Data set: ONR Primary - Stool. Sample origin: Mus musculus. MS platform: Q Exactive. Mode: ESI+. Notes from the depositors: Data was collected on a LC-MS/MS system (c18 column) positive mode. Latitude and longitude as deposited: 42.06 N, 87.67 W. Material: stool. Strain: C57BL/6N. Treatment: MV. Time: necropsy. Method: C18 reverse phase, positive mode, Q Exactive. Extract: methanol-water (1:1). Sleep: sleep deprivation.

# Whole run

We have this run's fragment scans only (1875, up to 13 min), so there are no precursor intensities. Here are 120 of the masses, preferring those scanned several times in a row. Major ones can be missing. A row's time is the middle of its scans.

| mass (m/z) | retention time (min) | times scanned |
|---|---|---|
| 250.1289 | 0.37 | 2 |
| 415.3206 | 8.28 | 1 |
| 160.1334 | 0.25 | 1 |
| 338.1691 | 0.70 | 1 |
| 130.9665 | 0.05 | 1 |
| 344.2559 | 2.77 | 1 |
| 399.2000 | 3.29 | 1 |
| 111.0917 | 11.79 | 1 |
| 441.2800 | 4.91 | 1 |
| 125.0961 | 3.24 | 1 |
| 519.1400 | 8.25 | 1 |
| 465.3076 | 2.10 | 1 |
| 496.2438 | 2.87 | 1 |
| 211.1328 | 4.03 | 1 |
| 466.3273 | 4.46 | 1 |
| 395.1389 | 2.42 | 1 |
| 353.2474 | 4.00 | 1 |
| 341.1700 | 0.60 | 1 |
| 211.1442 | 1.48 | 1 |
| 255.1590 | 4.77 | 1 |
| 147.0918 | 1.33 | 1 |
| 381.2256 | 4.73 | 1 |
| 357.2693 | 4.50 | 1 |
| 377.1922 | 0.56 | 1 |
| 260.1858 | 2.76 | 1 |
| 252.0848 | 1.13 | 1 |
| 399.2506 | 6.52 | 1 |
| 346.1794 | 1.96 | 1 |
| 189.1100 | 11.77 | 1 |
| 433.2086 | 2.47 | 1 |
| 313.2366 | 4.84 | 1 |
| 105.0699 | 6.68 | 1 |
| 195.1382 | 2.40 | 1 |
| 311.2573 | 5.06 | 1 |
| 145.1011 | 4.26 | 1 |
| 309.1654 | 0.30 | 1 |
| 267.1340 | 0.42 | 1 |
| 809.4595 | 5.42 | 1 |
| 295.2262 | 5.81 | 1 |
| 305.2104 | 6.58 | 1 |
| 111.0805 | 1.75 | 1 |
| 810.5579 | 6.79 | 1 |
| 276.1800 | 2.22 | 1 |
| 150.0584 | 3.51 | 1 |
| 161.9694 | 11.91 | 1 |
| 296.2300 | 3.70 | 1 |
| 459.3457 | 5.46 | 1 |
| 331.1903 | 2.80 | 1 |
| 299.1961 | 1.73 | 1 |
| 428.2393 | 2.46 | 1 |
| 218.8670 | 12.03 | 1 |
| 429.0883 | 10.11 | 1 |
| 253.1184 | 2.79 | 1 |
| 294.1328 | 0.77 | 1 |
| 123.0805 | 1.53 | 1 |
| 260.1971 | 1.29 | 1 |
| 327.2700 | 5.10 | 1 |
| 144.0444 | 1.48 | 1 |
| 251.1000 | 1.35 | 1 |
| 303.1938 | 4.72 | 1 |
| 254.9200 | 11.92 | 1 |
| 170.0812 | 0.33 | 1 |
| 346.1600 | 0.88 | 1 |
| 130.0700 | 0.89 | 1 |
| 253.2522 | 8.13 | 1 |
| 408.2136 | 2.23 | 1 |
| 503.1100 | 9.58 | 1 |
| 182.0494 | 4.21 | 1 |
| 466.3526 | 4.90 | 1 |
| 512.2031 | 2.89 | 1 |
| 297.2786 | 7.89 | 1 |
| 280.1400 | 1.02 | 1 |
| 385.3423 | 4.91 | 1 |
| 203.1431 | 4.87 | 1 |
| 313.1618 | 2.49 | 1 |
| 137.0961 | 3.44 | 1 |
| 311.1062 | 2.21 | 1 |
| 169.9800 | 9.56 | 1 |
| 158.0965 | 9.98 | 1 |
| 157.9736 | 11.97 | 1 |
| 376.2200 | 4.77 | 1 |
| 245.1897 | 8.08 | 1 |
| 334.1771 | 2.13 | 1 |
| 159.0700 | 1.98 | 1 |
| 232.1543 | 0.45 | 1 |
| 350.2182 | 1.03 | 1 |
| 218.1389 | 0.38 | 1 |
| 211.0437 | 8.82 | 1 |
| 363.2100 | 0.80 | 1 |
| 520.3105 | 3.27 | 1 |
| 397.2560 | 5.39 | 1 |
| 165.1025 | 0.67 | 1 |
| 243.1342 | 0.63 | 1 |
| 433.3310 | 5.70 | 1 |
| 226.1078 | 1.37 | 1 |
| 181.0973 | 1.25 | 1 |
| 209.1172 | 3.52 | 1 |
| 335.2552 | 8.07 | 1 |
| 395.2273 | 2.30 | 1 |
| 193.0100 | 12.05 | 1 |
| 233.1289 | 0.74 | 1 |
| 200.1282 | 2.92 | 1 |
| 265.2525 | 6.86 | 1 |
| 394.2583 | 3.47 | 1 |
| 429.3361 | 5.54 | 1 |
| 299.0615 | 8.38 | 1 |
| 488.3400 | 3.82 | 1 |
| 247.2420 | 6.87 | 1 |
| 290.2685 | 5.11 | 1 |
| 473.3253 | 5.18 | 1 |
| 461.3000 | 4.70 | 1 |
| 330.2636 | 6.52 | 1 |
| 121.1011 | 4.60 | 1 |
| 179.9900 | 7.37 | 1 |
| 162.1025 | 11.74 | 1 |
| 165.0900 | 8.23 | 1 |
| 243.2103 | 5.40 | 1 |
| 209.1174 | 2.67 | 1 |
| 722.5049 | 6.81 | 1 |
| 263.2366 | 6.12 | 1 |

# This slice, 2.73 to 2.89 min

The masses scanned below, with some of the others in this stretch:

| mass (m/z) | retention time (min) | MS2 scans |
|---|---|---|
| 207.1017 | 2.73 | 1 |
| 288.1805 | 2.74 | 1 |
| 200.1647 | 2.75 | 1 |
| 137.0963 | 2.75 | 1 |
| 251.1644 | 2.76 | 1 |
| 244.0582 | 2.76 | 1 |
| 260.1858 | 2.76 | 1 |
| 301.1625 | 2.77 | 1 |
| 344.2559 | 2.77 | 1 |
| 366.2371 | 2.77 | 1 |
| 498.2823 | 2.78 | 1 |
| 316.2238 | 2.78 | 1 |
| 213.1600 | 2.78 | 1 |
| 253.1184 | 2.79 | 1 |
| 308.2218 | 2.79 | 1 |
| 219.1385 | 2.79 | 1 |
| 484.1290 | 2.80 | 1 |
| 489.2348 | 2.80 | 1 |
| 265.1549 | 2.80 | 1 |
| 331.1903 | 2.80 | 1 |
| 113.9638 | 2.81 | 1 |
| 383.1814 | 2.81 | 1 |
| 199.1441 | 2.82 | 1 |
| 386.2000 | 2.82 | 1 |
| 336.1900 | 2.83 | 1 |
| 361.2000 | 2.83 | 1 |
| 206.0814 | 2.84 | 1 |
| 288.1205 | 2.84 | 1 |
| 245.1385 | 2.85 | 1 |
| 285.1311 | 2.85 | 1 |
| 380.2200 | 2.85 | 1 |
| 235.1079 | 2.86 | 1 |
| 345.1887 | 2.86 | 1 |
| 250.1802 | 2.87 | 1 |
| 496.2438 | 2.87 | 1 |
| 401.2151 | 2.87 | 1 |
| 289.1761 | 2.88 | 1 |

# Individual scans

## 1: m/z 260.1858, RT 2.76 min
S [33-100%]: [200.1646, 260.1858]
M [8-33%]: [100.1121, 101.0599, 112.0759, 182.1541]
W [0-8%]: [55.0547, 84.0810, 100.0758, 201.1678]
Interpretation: Composition C13H26NO4+; not identified further.
Fragment ions: m/z 55.0547 C4H7+; m/z 84.0810 C5H10N+; m/z 100.0758 C5H10NO+; m/z 100.1121 C6H14N+; m/z 101.0599 C5H9O2+; m/z 112.0759 C6H10NO+; m/z 182.1541 C11H20NO+ (C2H6O3 lost); m/z 200.1646 C11H22NO2+ (C2H4O2 lost); m/z 260.1858 precursor

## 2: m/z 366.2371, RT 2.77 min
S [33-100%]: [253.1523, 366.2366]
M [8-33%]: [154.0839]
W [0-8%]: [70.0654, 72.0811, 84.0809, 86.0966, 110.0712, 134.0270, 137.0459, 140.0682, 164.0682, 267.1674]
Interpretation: C17H33N3NaO4+; most likely C17H33N3O4 as [M+Na]+. No structure assigned.
Fragment ions: m/z 70.0654 C4H8N+; m/z 72.0811 C4H10N+; m/z 84.0809 C5H10N+; m/z 86.0966 C5H12N+; m/z 110.0712 C5H8N3+; m/z 140.0682 C5H11NNaO2+; m/z 154.0839 C6H13NNaO2+; m/z 164.0682 C7H11NNaO2+; m/z 253.1523 C11H22N2NaO3+; m/z 267.1674 C12H24N2NaO3+ (C5H9NO lost); m/z 366.2366 precursor

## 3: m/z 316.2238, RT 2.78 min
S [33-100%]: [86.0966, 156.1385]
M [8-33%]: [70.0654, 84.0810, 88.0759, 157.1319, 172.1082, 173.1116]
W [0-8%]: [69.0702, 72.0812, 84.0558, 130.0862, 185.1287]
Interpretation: Ion formula probably C15H30N3O4+.
Ranked candidates for C15H29N3O4 [M+H]+: 22% Leu-Ala-Leu, CC(C)CC(N)C(=O)NC(C)C(=O)NC(CC(C)C)C(=O)O; 6% Ile-Ala-Ile, CCC(C)C(N)C(=O)NC(C)C(=O)NC(C(=O)O)C(C)CC; 4% Leu-Ala-Ile, CCC(C)C(NC(=O)C(C)NC(=O)C(N)CC(C)C)C(=O)O; 4% Ala-Ile-Ile, CCC(C)C(NC(=O)C(NC(=O)C(C)N)C(C)CC)C(=O)O; 3% Ile-Ala-Leu, CCC(C)C(N)C(=O)NC(C)C(=O)NC(CC(C)C)C(=O)O; 61% something else
Fragment ions: m/z 69.0702 C5H9+; m/z 70.0654 C4H8N+; m/z 72.0812 C4H10N+; m/z 84.0558 C3H6N3+; m/z 84.0810 C5H10N+; m/z 86.0966 C5H12N+; m/z 88.0759 C4H10NO+; m/z 130.0862 C6H12NO2+; m/z 156.1385 C9H18NO+; m/z 172.1082 C7H14N3O2+; m/z 185.1287 C9H17N2O2+

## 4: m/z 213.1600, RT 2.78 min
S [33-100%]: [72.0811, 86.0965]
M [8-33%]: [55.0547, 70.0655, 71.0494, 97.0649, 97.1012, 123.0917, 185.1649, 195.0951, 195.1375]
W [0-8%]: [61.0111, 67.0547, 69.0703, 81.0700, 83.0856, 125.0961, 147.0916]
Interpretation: Composition C11H21N2O2+; not identified further.
Fragment ions: m/z 55.0547 C4H7+; m/z 67.0547 C5H7+; m/z 69.0703 C5H9+; m/z 70.0655 C4H8N+; m/z 71.0494 C4H7O+; m/z 72.0811 C4H10N+; m/z 81.0700 C6H9+; m/z 83.0856 C6H11+; m/z 86.0965 C5H12N+; m/z 97.0649 C6H9O+; m/z 97.1012 C7H13+; m/z 123.0917 C7H11N2+ (C4H10O2 lost); m/z 125.0961 C8H13O+ (C3H8N2O lost); m/z 147.0916 C9H11N2+; m/z 185.1649 C10H21N2O+ (CO lost)

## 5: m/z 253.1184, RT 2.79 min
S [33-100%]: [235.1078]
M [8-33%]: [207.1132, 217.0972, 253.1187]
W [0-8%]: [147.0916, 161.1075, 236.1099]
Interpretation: C12H17N2O4+; most likely C12H16N2O4 as [M+H]+. No structure assigned.
Ranked candidates for C12H16N2O4 [M+H]+: 32% 3-ethyl-2,5-pyrazinedipropanoic acid, CCc1nc(CCC(=O)O)cnc1CCC(=O)O; 13% Cc1nc(CCC(=O)O)c(C)nc1CCC(=O)O; 5% OCC1Cc2nc3c(nc2CO1)C(CO)OCC3; 50% something else
Fragment ions: m/z 147.0916 C9H11N2+; m/z 161.1075 C10H13N2+ (C2H4O4 lost); m/z 207.1132 C11H15N2O2+ (CH2O2 lost); m/z 217.0972 C12H13N2O2+ (2 H2O lost); m/z 235.1078 C12H15N2O3+ (H2O lost); m/z 253.1187 precursor

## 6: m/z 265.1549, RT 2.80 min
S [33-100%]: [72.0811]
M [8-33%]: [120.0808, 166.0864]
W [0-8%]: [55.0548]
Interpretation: [M+H]+ of C14H20N2O3; probably Valylphenylalanine, CC(C)C(N)C(=O)NC(Cc1ccccc1)C(=O)O or a near isomer. Likely class: Carboxylic acids and derivatives.
Ranked candidates for C14H20N2O3 [M+H]+: 38% Valylphenylalanine, CC(C)C(N)C(=O)NC(Cc1ccccc1)C(=O)O; 62% something else
Fragment ions: m/z 55.0548 C4H7+; m/z 72.0811 C4H10N+; m/z 120.0808 C8H10N+; m/z 166.0864 C9H12NO2+ (C5H9NO lost)

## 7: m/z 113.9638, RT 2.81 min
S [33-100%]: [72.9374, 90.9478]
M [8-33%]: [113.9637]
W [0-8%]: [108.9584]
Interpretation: Probably not a sample metabolite as such: iron adduct ion, FeC2H4NO+.

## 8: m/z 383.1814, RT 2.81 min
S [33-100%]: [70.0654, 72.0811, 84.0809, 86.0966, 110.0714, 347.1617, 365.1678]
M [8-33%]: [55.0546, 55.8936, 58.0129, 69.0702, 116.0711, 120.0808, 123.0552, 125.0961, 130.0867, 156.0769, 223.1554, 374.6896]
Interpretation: Losses from the precursor: 2 H2O to 347.1617. By mass alone: 156.0769 C6H10N3O2+, 130.0867 C6H12NO2+, 125.0961 C8H13O+, 123.0552 C6H7N2O+, 120.0808 C8H10N+, 116.0711 C5H10NO2+, 110.0714 C5H8N3+, 86.0966 C5H12N+, 84.0809 C5H10N+, 72.0811 C4H10N+, 70.0654 C4H8N+, 69.0702 C5H9+, 55.0546 C4H7+. Formula: undetermined. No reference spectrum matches.

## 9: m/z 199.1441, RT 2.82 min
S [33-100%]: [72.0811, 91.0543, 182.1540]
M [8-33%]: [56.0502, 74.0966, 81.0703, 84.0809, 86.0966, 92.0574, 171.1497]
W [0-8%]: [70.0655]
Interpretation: Ion formula probably C10H19N2O2+.
Fragment ions: m/z 56.0502 C3H6N+; m/z 70.0655 C4H8N+; m/z 72.0811 C4H10N+; m/z 74.0966 C4H12N+; m/z 81.0703 C6H9+; m/z 84.0809 C5H10N+; m/z 86.0966 C5H12N+; m/z 91.0543 C7H7+; m/z 171.1497 C9H19N2O+ (CO lost)

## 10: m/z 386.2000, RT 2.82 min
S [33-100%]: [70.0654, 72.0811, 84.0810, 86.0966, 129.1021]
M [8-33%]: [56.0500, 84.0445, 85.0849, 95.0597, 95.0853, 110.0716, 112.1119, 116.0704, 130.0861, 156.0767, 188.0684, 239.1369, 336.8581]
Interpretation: By mass alone: 156.0767 C6H10N3O2+, 130.0861 C6H12NO2+, 129.1021 C6H13N2O+, 116.0704 C5H10NO2+, 112.1119 C7H14N+, 95.0853 C7H11+, 95.0597 C5H7N2+, 86.0966 C5H12N+, 84.0810 C5H10N+, 84.0445 C4H6NO+, 72.0811 C4H10N+, 70.0654 C4H8N+, 56.0500 C3H6N+. Formula: undetermined. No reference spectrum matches.

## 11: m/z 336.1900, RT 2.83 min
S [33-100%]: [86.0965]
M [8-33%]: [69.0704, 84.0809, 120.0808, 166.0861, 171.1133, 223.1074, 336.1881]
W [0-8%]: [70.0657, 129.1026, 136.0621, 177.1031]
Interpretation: [M+H]+ of C17H25N3O4; a weak lead is Ile-Gly-Phe, CCC(C)C(N)C(=O)NCC(=O)NC(Cc1ccccc1)C(=O)O or something close to it.
Fragment ions: m/z 69.0704 C5H9+; m/z 70.0657 C4H8N+; m/z 84.0809 C5H10N+; m/z 86.0965 C5H12N+; m/z 120.0808 C8H10N+; m/z 129.1026 C6H13N2O+; m/z 166.0861 C9H12NO2+; m/z 171.1133 C8H15N2O2+; m/z 177.1031 C10H13N2O+; m/z 223.1074 C11H15N2O3+; m/z 336.1881 precursor

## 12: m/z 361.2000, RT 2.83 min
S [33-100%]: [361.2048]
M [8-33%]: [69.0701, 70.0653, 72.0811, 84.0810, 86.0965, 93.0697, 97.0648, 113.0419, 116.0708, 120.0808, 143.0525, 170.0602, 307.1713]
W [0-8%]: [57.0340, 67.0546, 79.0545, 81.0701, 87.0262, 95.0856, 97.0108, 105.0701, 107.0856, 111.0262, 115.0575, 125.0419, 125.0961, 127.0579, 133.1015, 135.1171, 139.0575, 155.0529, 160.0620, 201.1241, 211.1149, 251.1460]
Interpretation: By mass alone: 160.0620 C7H6N5+, 135.1171 C10H15+, 133.1015 C10H13+, 125.0961 C8H13O+, 120.0808 C8H10N+, 116.0708 C5H10NO2+, 107.0856 C8H11+, 105.0701 C8H9+, 97.0648 C6H9O+, 95.0856 C7H11+, 93.0697 C7H9+, 86.0965 C5H12N+, 84.0810 C5H10N+, 81.0701 C6H9+, 79.0545 C6H7+, 72.0811 C4H10N+, 70.0653 C4H8N+, 69.0701 C5H9+, 67.0546 C5H7+, 57.0340 C3H5O+. Formula: undetermined. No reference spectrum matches.

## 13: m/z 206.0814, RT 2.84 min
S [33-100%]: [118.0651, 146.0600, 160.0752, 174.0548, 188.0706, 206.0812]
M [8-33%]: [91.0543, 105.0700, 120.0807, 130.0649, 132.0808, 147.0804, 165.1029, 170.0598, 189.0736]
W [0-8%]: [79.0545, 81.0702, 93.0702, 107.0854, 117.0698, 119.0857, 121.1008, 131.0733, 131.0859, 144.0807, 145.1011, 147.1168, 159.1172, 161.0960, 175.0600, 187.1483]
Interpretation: Composition C11H12NO3+; not identified further. Likely class: Indoles and derivatives.
Fragment ions: m/z 79.0545 C6H7+; m/z 81.0702 C6H9+; m/z 91.0543 C7H7+; m/z 93.0702 C7H9+; m/z 105.0700 C8H9+; m/z 107.0854 C8H11+ (C3HNO3 lost); m/z 117.0698 C9H9+ (C2H3NO3 lost); m/z 118.0651 C8H8N+ (C3H4O3 lost); m/z 119.0857 C9H11+ (C2HNO3 lost); m/z 120.0807 C8H10N+ (C3H2O3 lost); m/z 130.0649 C9H8N+ (C2H4O3 lost); m/z 131.0859 C10H11+ (CHNO3 lost); m/z 132.0808 C9H10N+ (C2H2O3 lost); m/z 144.0807 C10H10N+ (CH2O3 lost); m/z 146.0600 C9H8NO+ (C2H4O2 lost); m/z 147.0804 C10H11O+ (CHNO2 lost); m/z 160.0752 C10H10NO+ (CH2O2 lost); m/z 170.0598 C11H8NO+ (2 H2O lost); m/z 174.0548 C10H8NO2+ (CH4O lost); m/z 188.0706 C11H10NO2+ (H2O lost); m/z 206.0812 precursor

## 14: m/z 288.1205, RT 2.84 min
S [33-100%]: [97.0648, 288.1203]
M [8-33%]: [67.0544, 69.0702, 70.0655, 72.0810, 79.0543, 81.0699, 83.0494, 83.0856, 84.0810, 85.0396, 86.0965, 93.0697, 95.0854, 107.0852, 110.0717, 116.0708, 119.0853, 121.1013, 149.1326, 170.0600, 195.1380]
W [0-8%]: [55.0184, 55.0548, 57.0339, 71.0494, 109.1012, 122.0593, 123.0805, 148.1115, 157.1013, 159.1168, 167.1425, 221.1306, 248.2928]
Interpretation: Composition C14H19NNaO4+; not identified further. Another ion of the same compound would help confirm this.
Fragment ions: m/z 55.0184 C3H3O+; m/z 55.0548 C4H7+; m/z 57.0339 C3H5O+; m/z 67.0544 C5H7+; m/z 69.0702 C5H9+; m/z 70.0655 C4H8N+; m/z 71.0494 C4H7O+; m/z 72.0810 C4H10N+; m/z 79.0543 C6H7+; m/z 81.0699 C6H9+; m/z 83.0494 C5H7O+; m/z 83.0856 C6H11+; m/z 84.0810 C5H10N+; m/z 86.0965 C5H12N+; m/z 93.0697 C7H9+; m/z 95.0854 C7H11+; m/z 97.0648 C6H9O+; m/z 107.0852 C8H11+; m/z 109.1012 C8H13+; m/z 116.0708 C5H10NO2+; m/z 119.0853 C9H11+; m/z 121.1013 C9H13+; m/z 122.0593 C7H8NO+; m/z 123.0805 C8H11O+; m/z 148.1115 C10H14N+; m/z 149.1326 C11H17+; m/z 157.1013 C12H13+; m/z 159.1168 C12H15+; m/z 167.1425 C11H19O+; m/z 170.0600 C11H8NO+; m/z 195.1380 C12H19O2+ (C2NNaO2 lost); m/z 288.1203 precursor

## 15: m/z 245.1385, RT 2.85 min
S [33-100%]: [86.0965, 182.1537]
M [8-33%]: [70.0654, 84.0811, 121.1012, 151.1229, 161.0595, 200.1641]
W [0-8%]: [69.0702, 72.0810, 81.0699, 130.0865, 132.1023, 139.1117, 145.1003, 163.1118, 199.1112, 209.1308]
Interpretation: By mass alone: 151.1229 C9H15N2+, 139.1117 C9H15O+, 121.1012 C9H13+, 86.0965 C5H12N+, 84.0811 C5H10N+, 81.0699 C6H9+, 70.0654 C4H8N+, 69.0702 C5H9+. Formula: undetermined. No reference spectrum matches.

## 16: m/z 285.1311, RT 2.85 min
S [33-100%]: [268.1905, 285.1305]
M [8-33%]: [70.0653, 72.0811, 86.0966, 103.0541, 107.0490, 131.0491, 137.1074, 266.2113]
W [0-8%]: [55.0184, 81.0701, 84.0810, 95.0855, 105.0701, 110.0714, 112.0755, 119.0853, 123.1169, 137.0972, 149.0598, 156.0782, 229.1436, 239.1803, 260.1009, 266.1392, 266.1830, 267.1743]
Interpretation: By mass alone: 137.1074 C8H13N2+, 110.0714 C5H8N3+, 107.0490 C7H7O+, 105.0701 C8H9+, 103.0541 C8H7+, 95.0855 C7H11+, 86.0966 C5H12N+, 84.0810 C5H10N+, 81.0701 C6H9+, 72.0811 C4H10N+, 70.0653 C4H8N+. Formula: undetermined. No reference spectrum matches.

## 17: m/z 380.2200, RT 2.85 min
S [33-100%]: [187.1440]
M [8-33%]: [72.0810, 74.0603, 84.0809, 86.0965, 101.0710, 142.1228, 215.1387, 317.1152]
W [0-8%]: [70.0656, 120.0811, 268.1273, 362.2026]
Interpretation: C19H30N3O5+; most likely C19H29N3O5 as [M+H]+. No structure assigned.
Ranked candidates for C19H29N3O5 [M+H]+: 44% Thr-Ile-Phe, CCC(C)C(NC(=O)C(N)C(C)O)C(=O)NC(Cc1ccccc1)C(=O)O; 7% Thr-Leu-Phe, CC(C)CC(NC(=O)C(N)C(C)O)C(=O)NC(Cc1ccccc1)C(=O)O; 49% something else
Fragment ions: m/z 70.0656 C4H8N+; m/z 72.0810 C4H10N+; m/z 74.0603 C3H8NO+; m/z 84.0809 C5H10N+; m/z 86.0965 C5H12N+; m/z 101.0710 C4H9N2O+; m/z 120.0811 C8H10N+; m/z 142.1228 C8H16NO+; m/z 187.1440 C9H19N2O2+; m/z 215.1387 C10H19N2O3+

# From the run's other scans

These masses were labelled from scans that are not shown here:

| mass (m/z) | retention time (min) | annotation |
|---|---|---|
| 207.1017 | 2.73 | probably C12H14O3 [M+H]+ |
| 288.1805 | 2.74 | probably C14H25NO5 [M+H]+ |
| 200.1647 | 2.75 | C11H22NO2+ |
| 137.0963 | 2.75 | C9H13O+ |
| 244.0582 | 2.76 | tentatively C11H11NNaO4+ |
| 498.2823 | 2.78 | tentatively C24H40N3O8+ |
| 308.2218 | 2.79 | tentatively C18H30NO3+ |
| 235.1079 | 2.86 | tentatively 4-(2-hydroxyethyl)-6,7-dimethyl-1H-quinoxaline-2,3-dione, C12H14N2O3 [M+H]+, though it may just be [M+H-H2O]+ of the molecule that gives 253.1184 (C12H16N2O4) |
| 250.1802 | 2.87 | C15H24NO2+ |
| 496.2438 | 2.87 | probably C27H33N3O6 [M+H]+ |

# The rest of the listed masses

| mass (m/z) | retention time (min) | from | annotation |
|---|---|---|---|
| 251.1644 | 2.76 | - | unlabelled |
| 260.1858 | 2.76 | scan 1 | C13H26NO4+ |
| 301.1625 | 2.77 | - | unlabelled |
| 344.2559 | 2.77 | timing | probably [M+H]+ of the molecule that gives 366.2371 (C17H33N3O4) |
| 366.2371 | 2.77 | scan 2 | probably C17H33N3O4 [M+Na]+ |
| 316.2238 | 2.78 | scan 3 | tentatively C15H30N3O4+ |
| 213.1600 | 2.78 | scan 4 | C11H21N2O2+ |
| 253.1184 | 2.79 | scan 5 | probably C12H16N2O4 [M+H]+ |
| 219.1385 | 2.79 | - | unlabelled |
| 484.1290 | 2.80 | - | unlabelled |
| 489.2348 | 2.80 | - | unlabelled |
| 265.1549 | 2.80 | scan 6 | likely Valylphenylalanine or an isomer, C14H20N2O3 [M+H]+ |
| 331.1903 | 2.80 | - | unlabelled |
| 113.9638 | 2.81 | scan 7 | probably an iron adduct ion |
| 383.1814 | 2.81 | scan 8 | unlabelled |
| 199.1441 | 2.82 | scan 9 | tentatively C10H19N2O2+ |
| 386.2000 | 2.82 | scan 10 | unlabelled |
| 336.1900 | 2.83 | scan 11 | tentatively Ile-Gly-Phe or an isomer, C17H25N3O4 [M+H]+ |
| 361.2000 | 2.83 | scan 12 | unlabelled |
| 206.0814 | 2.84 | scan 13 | C11H12NO3+ |
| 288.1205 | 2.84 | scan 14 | probably C14H19NNaO4+ |
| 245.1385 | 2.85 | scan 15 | unlabelled |
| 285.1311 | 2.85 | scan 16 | unlabelled |
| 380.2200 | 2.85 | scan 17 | probably C19H29N3O5 [M+H]+ |
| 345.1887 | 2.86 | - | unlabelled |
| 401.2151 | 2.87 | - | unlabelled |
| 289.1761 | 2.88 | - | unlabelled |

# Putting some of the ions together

- At 2.77 min, 2 masses probably come from one molecule, C17H33N3O4: 366.2371 [M+Na]+ and 344.2559 [M+H]+.